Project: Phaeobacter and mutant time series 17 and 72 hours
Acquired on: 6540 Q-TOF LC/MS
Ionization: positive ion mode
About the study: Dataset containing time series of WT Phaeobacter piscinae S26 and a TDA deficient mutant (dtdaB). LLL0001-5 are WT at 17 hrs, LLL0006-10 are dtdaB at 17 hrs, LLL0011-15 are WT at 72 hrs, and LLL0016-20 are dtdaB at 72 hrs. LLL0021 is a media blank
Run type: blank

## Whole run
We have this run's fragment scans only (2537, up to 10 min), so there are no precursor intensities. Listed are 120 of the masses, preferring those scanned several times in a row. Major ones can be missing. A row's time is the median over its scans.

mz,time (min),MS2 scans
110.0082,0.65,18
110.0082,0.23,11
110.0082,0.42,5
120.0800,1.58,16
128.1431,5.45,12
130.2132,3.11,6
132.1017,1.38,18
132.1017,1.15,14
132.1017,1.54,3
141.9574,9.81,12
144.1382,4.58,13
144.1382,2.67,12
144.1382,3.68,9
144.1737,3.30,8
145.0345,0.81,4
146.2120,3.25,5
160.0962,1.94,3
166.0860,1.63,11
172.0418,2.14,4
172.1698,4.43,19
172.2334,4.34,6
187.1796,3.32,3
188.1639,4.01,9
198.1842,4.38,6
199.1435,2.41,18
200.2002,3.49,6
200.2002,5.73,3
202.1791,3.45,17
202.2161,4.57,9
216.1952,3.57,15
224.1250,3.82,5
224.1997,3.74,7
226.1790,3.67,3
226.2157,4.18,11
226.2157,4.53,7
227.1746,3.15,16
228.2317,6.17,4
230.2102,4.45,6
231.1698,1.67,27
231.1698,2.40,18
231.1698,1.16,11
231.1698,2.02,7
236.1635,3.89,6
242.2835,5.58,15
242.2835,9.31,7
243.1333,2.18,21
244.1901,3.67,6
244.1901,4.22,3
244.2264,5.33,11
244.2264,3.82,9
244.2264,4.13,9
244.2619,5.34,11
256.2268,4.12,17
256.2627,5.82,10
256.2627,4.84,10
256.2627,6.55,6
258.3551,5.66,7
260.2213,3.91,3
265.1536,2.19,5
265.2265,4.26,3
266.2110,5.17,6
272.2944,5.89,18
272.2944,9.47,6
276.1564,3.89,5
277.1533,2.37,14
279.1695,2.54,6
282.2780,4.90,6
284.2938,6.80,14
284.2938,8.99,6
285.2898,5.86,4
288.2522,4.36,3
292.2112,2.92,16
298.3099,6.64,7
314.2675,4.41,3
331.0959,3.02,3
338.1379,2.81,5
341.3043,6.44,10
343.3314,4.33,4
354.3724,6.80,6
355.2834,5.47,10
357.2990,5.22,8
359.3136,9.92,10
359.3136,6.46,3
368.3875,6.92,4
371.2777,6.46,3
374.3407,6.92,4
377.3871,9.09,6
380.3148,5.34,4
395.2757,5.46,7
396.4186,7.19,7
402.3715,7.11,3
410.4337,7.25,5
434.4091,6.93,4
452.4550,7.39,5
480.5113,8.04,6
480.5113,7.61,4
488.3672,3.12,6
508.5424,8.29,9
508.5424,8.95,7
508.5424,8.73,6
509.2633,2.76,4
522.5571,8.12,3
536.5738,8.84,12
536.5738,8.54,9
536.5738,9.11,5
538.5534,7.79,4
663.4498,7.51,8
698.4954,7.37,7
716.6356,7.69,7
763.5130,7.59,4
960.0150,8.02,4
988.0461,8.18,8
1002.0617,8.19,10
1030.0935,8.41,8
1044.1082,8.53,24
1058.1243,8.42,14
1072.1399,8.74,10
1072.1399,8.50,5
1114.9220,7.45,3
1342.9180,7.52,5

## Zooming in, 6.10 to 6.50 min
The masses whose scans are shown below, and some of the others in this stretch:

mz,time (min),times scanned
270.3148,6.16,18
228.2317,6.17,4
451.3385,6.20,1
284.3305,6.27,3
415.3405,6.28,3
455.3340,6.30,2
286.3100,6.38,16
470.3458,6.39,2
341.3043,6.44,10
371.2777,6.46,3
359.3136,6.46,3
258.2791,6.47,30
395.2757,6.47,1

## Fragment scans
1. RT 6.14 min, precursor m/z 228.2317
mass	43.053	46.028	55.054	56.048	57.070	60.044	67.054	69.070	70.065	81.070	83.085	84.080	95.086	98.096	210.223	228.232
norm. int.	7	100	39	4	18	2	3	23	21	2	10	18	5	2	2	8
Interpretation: C14H30NO+; most likely C14H29NO as [M+H]+. No structure assigned. Estimated probability 0.95.
Structure candidates for C14H29NO [M+H]+, most likely first: N-tetradecylidenehydroxylamine, CCCCCCCCCCCCCC=NO, p=0.18; N-tridecylmethanimine oxide, C=[N+]([O-])CCCCCCCCCCCCC, p=0.04; none of these, p=0.78
Peak formulas, by exact mass: 43.053: C3H7+; 46.028: CH4NO+; 55.054: C4H7+; 57.070: C4H9+; 69.070: C5H9+; 70.065: C4H8N+; 83.085: C6H11+; 84.080: C5H10N+; 95.086: C7H11+; 228.232: C14H30NO+ precursor

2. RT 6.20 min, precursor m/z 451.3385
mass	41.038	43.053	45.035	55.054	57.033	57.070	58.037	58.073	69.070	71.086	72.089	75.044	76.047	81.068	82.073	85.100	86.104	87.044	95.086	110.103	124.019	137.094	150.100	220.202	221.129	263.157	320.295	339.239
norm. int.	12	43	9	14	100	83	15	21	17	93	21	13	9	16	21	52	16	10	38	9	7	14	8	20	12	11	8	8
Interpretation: Low-mass fragments fit 95.086 C7H11+, 87.044 C4H7O2+, 85.100 C6H13+, 75.044 C3H7O2+, 71.086 C5H11+, 69.070 C5H9+, 57.070 C4H9+, 57.033 C3H5O+, 55.054 C4H7+, 43.053 C3H7+, 41.038 C3H5+.

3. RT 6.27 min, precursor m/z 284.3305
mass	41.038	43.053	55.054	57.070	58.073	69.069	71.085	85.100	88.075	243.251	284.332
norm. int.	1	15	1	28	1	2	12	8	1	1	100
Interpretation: Ion formula C19H42N+; adduct and structure open. Estimated probability 0.96.
Peak formulas, by exact mass: 43.053: C3H7+; 55.054: C4H7+; 57.070: C4H9+; 69.069: C5H9+; 71.085: C5H11+; 85.100: C6H13+; 284.332: C19H42N+ precursor

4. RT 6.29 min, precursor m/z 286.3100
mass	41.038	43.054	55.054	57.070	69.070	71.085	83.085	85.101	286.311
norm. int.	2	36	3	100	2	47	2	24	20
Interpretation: Ion formula C18H40NO+; adduct and structure open. Estimated probability 1.00.
Peak formulas, by exact mass: 43.054: C3H7+; 57.070: C4H9+; 71.085: C5H11+; 85.101: C6H13+; 286.311: C18H40NO+ precursor

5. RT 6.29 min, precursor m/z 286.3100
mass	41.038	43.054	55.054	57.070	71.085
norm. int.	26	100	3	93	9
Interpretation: Ion formula C18H40NO+; adduct and structure open. Estimated probability 0.93.
Peak formulas, by exact mass: 41.038: C3H5+; 43.054: C3H7+; 57.070: C4H9+; 71.085: C5H11+

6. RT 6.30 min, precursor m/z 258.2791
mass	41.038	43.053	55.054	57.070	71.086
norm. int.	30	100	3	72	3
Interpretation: Ion formula C16H36NO+; adduct and structure open. Estimated probability 0.96.
Peak formulas, by exact mass: 41.038: C3H5+; 43.053: C3H7+; 57.070: C4H9+

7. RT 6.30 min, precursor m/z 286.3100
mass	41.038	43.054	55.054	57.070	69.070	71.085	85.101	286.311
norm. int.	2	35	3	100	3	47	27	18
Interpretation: Ion formula C18H40NO+; adduct and structure open. Estimated probability 1.00.
Peak formulas, by exact mass: 43.054: C3H7+; 57.070: C4H9+; 71.085: C5H11+; 85.101: C6H13+; 286.311: C18H40NO+ precursor

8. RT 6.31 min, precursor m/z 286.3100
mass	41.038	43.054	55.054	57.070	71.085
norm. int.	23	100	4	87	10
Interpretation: Ion formula C18H40NO+; adduct and structure open. Estimated probability 0.93.
Peak formulas, by exact mass: 41.038: C3H5+; 43.054: C3H7+; 57.070: C4H9+; 71.085: C5H11+

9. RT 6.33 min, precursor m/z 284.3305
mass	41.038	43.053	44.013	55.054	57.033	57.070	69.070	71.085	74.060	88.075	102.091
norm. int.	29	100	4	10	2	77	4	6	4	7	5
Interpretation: Ion formula C19H42N+; adduct and structure open. Estimated probability 0.96.
Peak formulas, by exact mass: 41.038: C3H5+; 43.053: C3H7+; 55.054: C4H7+; 57.070: C4H9+; 71.085: C5H11+

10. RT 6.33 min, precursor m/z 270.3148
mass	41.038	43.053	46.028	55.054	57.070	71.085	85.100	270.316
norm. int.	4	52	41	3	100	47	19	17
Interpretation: Ion formula C18H40N+; adduct and structure open. Estimated probability 1.00. Class: Organonitrogen compounds.
Peak formulas, by exact mass: 41.038: C3H5+; 43.053: C3H7+; 57.070: C4H9+; 71.085: C5H11+; 85.100: C6H13+; 270.316: C18H40N+ precursor

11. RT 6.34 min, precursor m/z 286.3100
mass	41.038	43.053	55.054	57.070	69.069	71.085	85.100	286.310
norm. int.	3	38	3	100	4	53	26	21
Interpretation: Ion formula C18H40NO+; adduct and structure open. Estimated probability 1.00.
Peak formulas, by exact mass: 43.053: C3H7+; 57.070: C4H9+; 71.085: C5H11+; 85.100: C6H13+; 286.310: C18H40NO+ precursor

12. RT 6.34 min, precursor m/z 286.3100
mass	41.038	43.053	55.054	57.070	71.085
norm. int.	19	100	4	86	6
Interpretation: Ion formula C18H40NO+; adduct and structure open. Estimated probability 0.93.
Peak formulas, by exact mass: 41.038: C3H5+; 43.053: C3H7+; 57.070: C4H9+; 71.085: C5H11+

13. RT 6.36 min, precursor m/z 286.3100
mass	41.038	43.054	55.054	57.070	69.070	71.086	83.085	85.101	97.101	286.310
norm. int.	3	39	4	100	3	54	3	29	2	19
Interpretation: Ion formula C18H40NO+; adduct and structure open. Estimated probability 1.00.
Peak formulas, by exact mass: 43.054: C3H7+; 57.070: C4H9+; 71.086: C5H11+; 85.101: C6H13+; 286.310: C18H40NO+ precursor

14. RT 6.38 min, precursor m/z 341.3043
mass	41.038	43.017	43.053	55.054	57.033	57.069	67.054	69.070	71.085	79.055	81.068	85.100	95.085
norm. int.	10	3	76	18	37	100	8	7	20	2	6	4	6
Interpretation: C21H41O3+; most likely C21H40O3 as [M+H]+. No structure assigned. Estimated probability 0.75.
Structure candidates for C21H40O3 [M+H]+, most likely first: Glycidyl stearate, CCCCCCCCCCCCCCCCCC(=O)OCC1CO1, p=0.33; oxiran-2-ylmethyl 16-methylheptadecanoate, CC(C)CCCCCCCCCCCCCCC(=O)OCC1CO1, p=0.04; oxiran-2-ylmethyl 2-octyldecanoate, CCCCCCCCC(CCCCCCCC)C(=O)OCC1CO1, p=0.04; none of these, p=0.59
Peak formulas, by exact mass: 41.038: C3H5+; 43.053: C3H7+; 55.054: C4H7+; 57.033: C3H5O+; 57.069: C4H9+; 67.054: C5H7+; 69.070: C5H9+; 71.085: C5H11+; 85.100: C6H13+; 95.085: C7H11+

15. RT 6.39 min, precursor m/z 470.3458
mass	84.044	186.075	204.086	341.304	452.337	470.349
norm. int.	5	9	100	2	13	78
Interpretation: Ion formula C26H48NO6+; adduct and structure open. Estimated probability 0.93.
Structure candidates for C26H47NO6 [M+H]+, most likely first: CCCCCCCCCCCCCCCCCC(=O)OCC(O)COC(=O)C1CCC(=O)N1, p=0.14; CCCCCCCCCCCCCCCCCC(=O)N(CCO)CCC(=CC(=O)O)C(=O)O, p=0.05; CCCCCCCCCCCCCCCCCC(=O)N(CCO)CCOC(=O)C=CC(=O)O, p=0.03; none of these, p=0.78
Peak formulas, by exact mass: 84.044: C4H6NO+; 186.075: C8H12NO4+; 204.086: C8H14NO5+; 452.337: C26H46NO5+ (H2O lost); 470.349: C26H48NO6+ precursor

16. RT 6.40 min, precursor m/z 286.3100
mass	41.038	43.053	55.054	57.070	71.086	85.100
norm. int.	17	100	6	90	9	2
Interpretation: Ion formula C18H40NO+; adduct and structure open. Estimated probability 0.93.
Peak formulas, by exact mass: 41.038: C3H5+; 43.053: C3H7+; 55.054: C4H7+; 57.070: C4H9+; 71.086: C5H11+

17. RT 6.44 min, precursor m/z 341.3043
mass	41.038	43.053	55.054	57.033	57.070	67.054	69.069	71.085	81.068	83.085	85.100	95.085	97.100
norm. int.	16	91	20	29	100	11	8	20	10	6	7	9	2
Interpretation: Ion formula C21H41O3+; adduct and structure open. Estimated probability 1.00.
Peak formulas, by exact mass: 41.038: C3H5+; 43.053: C3H7+; 55.054: C4H7+; 57.033: C3H5O+; 57.070: C4H9+; 67.054: C5H7+; 69.069: C5H9+; 71.085: C5H11+; 83.085: C6H11+; 85.100: C6H13+; 95.085: C7H11+

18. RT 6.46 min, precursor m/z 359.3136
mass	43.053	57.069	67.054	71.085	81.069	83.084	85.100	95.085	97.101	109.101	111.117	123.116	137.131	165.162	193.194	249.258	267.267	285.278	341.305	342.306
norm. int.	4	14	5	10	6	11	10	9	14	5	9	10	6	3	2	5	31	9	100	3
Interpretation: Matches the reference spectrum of MG 18:0: C21H42O4, ion [M+H]+.
Peak formulas, by exact mass: 57.069: C4H9+; 67.054: C5H7+; 71.085: C5H11+; 81.069: C6H9+; 83.084: C6H11+; 85.100: C6H13+; 95.085: C7H11+; 97.101: C7H13+; 109.101: C8H13+; 111.117: C8H15+; 123.116: C9H15+; 137.131: C10H17+; 249.258: C18H33+; 267.267: C18H35O+ (C3H8O3 lost); 285.278: C18H37O2+ (C3H6O2 lost); 341.305: C21H41O3+ (H2O lost)

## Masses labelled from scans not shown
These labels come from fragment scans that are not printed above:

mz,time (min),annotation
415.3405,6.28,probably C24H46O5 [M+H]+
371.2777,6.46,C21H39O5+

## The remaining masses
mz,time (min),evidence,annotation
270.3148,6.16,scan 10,C18H40N+
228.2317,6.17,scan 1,probably C14H29NO [M+H]+
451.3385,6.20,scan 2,unknown
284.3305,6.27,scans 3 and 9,C19H42N+
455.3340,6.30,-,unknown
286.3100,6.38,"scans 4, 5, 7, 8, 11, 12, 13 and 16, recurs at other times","C18H40NO+ (perhaps background, or a peak's tail)"
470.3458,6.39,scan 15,C26H48NO6+
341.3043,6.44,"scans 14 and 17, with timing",probably [M+H-H2O]+ of the molecule that gives 359.3136 (putatively MG 18:0)
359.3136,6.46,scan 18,"putatively MG 18:0, C21H42O4 [M+H]+"
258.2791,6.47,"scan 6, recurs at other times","C16H36NO+ (perhaps background, or a peak's tail)"
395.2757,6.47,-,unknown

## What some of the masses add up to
- At 6.46 min, 2 masses probably come from one molecule, putatively MG 18:0 (C21H42O4): 359.3136 [M+H]+ and 341.3043 [M+H-H2O]+.